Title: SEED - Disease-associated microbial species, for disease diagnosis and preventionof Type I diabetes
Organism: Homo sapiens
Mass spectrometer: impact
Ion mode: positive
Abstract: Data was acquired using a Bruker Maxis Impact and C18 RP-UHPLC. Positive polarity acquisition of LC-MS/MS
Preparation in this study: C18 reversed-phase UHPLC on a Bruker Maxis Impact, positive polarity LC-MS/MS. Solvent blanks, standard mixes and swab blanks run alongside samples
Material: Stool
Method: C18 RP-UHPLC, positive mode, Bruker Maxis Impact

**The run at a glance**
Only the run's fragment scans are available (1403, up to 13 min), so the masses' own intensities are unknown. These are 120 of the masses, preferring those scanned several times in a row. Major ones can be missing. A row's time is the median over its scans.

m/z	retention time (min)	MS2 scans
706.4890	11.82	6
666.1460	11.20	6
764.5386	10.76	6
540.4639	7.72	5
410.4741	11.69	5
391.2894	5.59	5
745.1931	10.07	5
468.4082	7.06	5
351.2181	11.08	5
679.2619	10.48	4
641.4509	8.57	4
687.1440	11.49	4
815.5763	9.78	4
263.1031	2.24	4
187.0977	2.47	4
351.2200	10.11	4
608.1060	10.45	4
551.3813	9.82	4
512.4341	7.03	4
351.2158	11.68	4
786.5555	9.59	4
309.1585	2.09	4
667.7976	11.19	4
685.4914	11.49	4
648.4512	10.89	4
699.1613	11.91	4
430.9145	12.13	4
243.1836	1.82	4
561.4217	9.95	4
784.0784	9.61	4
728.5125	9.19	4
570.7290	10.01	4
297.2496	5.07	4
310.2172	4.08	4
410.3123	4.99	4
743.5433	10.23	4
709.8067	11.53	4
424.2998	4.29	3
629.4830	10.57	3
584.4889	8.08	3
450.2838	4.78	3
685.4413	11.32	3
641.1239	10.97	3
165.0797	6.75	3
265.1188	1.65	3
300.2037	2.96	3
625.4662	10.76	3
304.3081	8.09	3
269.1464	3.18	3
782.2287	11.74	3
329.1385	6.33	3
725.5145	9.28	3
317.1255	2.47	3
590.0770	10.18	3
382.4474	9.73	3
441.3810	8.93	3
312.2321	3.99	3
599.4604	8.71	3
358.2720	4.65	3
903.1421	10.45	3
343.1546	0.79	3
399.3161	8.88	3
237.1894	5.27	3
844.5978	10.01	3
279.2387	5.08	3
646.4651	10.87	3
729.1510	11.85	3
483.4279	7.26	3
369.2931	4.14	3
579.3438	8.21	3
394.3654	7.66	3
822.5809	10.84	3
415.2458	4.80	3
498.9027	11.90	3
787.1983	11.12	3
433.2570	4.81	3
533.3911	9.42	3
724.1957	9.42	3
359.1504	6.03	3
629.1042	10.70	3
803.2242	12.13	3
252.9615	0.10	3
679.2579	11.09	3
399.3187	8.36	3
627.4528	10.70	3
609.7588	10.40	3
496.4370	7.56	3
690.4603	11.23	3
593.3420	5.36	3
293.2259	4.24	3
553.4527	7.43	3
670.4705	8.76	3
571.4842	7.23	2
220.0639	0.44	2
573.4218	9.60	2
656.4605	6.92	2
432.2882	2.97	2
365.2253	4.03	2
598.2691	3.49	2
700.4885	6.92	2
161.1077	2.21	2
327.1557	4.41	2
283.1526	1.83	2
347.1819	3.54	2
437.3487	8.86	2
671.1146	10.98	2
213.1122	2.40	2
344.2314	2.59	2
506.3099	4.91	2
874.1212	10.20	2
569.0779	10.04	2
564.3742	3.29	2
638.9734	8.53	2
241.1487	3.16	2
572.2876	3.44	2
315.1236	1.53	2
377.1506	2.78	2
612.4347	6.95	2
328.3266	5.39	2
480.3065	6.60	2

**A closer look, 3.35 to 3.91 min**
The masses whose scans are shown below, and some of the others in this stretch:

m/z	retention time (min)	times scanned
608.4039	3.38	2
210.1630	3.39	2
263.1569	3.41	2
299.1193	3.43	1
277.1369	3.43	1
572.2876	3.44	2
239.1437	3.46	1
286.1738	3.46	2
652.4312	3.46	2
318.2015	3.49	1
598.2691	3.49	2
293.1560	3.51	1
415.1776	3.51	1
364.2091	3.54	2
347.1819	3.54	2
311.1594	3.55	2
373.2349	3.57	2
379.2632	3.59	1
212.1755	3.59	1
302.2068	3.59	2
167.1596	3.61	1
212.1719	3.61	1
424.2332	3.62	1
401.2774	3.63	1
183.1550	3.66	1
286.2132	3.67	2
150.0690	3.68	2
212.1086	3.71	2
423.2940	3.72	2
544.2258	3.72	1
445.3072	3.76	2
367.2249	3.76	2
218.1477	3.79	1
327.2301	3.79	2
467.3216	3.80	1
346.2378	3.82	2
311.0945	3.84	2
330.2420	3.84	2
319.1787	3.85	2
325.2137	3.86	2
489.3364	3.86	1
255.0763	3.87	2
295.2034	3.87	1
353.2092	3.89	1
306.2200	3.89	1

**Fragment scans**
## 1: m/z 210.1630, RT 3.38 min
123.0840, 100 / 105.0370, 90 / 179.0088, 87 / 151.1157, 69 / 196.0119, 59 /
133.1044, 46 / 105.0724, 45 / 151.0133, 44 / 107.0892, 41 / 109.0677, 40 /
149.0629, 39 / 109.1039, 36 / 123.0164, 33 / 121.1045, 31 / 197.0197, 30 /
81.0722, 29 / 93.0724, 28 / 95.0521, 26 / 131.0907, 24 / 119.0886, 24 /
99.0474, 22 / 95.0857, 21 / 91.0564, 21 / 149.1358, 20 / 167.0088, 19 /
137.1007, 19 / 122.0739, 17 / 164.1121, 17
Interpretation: No confident formula. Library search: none.

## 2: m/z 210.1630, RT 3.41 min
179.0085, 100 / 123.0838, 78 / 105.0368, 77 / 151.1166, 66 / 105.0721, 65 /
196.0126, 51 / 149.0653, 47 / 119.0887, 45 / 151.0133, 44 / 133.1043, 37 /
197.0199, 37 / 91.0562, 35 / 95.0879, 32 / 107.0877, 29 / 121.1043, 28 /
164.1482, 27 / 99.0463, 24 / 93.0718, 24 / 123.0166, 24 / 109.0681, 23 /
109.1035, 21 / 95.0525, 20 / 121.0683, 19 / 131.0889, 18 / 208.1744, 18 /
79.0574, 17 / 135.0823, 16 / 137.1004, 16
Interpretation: Fragments with one fitting formula: 93.0718 C7H9+. No confident formula. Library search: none.

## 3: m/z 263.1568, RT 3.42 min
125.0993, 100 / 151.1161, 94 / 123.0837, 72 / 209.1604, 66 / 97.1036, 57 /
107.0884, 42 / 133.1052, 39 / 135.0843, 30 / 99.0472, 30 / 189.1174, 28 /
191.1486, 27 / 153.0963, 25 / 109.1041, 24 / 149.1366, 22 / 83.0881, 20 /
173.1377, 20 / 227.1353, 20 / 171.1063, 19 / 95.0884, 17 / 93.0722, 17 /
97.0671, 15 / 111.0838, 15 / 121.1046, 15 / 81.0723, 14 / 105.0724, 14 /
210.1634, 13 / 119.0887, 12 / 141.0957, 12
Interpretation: Mass differences fit 2 H2O to 227.1353. No confident formula. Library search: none.

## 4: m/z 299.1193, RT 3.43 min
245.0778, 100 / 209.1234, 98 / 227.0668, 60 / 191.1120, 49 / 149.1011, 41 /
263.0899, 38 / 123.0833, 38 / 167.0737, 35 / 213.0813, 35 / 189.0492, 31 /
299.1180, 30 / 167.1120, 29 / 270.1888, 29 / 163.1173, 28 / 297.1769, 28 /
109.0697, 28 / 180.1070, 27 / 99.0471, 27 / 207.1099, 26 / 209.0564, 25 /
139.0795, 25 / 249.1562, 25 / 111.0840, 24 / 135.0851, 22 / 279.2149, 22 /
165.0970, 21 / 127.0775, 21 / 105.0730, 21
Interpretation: No confident formula. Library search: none.

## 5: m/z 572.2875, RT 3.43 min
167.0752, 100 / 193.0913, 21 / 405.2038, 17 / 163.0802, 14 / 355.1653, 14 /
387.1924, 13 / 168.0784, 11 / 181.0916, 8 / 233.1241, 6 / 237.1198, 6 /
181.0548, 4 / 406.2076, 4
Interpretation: Tentative formulas, best first: C28H46NO9S+, score 0.15. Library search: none.

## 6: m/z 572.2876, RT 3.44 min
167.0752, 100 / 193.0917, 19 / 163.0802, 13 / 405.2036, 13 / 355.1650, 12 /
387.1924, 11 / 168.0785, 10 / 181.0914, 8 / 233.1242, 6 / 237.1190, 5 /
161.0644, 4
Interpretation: Tentative formulas, best first: C28H46NO9S+, score 0.15. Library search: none.

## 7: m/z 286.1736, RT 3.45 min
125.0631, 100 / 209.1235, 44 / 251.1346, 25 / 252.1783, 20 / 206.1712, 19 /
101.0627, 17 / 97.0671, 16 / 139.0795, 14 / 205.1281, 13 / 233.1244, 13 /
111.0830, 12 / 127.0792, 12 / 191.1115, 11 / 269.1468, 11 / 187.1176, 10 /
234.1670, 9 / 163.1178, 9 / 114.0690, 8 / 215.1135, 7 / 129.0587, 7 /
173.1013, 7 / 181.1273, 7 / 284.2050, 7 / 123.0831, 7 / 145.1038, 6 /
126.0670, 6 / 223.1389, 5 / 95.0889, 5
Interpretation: Mass differences fit NH3 to 269.1468, H2O + NH3 to 251.1346. No confident formula. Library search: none.

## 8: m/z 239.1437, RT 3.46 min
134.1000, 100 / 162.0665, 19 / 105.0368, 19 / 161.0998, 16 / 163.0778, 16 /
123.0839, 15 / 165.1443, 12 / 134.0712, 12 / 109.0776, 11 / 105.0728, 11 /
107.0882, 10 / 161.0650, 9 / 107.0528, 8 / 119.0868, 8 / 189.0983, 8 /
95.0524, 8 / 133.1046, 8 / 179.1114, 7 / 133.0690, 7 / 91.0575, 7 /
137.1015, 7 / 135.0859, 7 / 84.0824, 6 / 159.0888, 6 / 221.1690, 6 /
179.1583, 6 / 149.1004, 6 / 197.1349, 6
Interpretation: Mass differences fit C2H2O3 to 165.1443. No confident formula. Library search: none.

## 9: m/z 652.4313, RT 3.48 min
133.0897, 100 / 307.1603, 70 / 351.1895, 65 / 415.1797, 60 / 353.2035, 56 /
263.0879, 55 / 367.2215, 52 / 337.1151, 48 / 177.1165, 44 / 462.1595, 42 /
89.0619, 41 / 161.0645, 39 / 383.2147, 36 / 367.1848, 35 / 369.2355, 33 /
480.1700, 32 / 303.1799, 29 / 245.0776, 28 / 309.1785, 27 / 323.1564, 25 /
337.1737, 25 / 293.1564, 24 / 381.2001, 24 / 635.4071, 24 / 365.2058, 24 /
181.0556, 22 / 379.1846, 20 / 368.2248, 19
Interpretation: Best ion formula, uncertain: C32H62NO12+. This spectrum alone may not be enough to confirm it.
Annotated peaks:
  263.0879: C21H11+
  293.1564: C20H21O2+
  303.1799: C15H27O6+
  337.1151: C13H21O10+
  415.1797: C16H31O12+
  635.4071: C32H59O12+ loss of NH3

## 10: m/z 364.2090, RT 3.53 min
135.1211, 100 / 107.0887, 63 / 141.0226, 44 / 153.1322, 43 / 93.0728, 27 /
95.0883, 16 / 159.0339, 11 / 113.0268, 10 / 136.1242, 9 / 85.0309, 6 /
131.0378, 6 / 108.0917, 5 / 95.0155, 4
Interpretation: Best ion formula, uncertain: C18H31NNaO5+. This ion alone may not settle the call. Some main peaks are unassigned, so the spectrum may be mixed.

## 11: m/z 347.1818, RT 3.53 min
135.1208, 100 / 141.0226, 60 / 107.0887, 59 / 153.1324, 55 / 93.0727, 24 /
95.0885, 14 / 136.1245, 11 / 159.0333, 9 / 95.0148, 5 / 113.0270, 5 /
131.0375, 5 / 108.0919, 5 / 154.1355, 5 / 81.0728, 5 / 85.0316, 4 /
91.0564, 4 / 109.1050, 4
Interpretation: Best ion formula, uncertain: C18H28NaO5+. This ion alone may not settle the call. Some main peaks are unassigned, so the spectrum may be mixed.

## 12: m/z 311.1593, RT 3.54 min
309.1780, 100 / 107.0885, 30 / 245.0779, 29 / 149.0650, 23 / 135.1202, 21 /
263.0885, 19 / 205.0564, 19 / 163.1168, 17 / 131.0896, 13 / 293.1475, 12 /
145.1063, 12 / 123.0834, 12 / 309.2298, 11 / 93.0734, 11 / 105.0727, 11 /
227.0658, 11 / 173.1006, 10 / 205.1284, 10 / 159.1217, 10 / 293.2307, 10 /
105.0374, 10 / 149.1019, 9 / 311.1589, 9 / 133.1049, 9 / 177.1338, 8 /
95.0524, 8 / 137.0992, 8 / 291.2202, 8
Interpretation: Best ion formula, uncertain: C13H24N2NaO5+. This ion alone may not settle the call. Some main peaks are unassigned, so the spectrum may be mixed.

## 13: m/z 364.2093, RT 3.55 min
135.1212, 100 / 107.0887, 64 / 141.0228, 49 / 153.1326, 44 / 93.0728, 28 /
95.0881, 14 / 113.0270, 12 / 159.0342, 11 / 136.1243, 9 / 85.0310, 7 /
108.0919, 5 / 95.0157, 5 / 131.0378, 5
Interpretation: Best ion formula, uncertain: C18H31NNaO5+. This ion alone may not settle the call. Some main peaks are unassigned, so the spectrum may be mixed.

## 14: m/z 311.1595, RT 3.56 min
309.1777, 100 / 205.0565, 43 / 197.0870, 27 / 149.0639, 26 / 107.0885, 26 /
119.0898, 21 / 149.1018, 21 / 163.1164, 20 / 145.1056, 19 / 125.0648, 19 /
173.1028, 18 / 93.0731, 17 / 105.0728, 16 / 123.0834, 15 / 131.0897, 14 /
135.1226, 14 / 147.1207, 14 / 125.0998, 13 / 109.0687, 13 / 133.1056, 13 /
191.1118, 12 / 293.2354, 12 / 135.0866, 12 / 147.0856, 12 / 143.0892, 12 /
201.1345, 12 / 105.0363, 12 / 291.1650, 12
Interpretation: Best ion formula, uncertain: C13H24N2NaO5+. This ion alone may not settle the call. Some main peaks are unassigned, so the spectrum may be mixed.

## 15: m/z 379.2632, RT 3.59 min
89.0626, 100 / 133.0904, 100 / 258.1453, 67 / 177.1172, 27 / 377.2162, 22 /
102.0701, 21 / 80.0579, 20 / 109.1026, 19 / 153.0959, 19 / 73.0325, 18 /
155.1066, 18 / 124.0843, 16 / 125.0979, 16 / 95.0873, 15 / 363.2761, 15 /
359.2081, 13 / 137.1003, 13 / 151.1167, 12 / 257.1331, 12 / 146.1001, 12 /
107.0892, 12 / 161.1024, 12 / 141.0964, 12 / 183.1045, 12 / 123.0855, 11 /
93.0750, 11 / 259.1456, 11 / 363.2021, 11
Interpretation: Fragments with one fitting formula: 125.0979 C8H13O+, 109.1026 C8H13+, 95.0873 C7H11+. No confident formula. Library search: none.

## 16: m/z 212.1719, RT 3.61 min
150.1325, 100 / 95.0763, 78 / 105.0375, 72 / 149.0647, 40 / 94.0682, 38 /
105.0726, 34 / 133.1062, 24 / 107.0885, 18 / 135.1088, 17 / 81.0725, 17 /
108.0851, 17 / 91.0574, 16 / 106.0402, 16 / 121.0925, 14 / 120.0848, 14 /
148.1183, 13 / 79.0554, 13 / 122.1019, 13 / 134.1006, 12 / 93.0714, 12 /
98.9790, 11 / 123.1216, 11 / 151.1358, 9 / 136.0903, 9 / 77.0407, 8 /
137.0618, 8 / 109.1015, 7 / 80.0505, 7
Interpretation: No confident formula. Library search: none.

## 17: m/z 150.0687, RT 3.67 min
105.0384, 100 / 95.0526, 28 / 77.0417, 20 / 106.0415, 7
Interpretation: Tentative formulas, best first: C4H12N3OS+, score 0.08. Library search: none.

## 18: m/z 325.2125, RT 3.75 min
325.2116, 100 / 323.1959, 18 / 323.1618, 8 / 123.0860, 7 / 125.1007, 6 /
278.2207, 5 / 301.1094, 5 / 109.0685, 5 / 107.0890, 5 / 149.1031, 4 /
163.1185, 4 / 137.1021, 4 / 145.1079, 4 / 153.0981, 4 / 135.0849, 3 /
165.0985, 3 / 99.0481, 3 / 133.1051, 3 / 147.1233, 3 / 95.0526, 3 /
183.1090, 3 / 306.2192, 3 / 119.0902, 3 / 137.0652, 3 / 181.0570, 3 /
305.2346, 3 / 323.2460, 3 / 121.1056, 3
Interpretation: Best ion formula, uncertain: C17H29N2O4+. This ion alone may not settle the call.

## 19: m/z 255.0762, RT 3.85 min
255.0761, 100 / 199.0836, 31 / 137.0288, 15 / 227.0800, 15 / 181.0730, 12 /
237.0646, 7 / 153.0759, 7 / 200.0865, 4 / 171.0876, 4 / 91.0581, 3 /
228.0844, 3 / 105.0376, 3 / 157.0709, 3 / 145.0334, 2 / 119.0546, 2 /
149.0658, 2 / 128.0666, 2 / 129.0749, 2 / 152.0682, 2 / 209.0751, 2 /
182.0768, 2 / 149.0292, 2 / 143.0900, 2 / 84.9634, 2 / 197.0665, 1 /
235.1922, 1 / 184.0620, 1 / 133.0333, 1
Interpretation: Mass differences fit H2O to 237.0646, CO to 227.0800. No confident formula. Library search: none.

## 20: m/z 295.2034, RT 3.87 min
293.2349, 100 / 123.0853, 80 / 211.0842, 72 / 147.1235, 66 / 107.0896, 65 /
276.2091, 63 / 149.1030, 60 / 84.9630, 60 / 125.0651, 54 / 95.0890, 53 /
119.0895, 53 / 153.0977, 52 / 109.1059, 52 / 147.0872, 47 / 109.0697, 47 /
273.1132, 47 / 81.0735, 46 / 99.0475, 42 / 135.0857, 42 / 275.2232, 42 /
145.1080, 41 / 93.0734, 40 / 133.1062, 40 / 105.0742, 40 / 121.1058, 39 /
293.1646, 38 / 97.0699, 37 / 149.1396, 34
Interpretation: Fragments with one fitting formula: 149.1396 C5H17N4O+, 147.1235 C5H15N4O+. No confident formula. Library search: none.

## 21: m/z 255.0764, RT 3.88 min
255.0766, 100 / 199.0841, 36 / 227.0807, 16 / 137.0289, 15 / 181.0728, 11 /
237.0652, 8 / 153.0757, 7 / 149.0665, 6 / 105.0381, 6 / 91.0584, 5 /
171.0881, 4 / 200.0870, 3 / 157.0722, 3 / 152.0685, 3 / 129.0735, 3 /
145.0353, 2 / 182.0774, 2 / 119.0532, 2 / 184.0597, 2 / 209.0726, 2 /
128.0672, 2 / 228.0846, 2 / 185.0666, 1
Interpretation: Mass differences fit H2O to 237.0652, CO to 227.0807. No confident formula. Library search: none.

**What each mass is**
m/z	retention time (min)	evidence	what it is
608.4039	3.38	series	probably a PEG-type polymer or detergent, one of a series with steps of C2H4O
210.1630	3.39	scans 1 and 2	not assigned
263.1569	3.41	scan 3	not assigned
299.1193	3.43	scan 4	not assigned
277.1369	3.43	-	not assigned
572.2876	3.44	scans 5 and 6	not assigned
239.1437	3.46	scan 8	not assigned
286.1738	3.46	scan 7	not assigned
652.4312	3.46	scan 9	tentatively C32H62NO12+, in a PEG-type series, so probably a contaminant
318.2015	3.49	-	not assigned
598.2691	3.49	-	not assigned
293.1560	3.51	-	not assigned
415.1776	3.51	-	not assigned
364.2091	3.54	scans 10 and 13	tentatively C18H31NNaO5+ (the spectrum may be mixed)
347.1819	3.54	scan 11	tentatively C18H28NaO5+ (the spectrum may be mixed)
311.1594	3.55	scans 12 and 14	tentatively C13H24N2NaO5+ (the spectrum may be mixed)
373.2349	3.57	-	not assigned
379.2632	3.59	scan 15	not assigned
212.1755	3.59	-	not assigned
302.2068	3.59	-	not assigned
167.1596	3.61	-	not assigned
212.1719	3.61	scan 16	not assigned
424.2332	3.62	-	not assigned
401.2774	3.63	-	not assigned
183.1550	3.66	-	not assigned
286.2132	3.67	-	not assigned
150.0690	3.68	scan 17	not assigned
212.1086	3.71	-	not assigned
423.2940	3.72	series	probably a PEG-type polymer or detergent, one of a series with steps of C2H4O
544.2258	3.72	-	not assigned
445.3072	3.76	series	probably a PEG-type polymer or detergent, one of a series with steps of C2H4O
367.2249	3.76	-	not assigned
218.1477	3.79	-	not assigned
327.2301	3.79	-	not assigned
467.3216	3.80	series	probably a PEG-type polymer or detergent, one of a series with steps of C2H4O
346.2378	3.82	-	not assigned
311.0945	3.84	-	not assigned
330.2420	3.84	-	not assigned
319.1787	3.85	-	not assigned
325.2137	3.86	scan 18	tentatively C17H29N2O4+
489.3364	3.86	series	probably a PEG-type polymer or detergent, one of a series with steps of C2H4O
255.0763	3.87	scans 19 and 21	not assigned
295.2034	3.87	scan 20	not assigned
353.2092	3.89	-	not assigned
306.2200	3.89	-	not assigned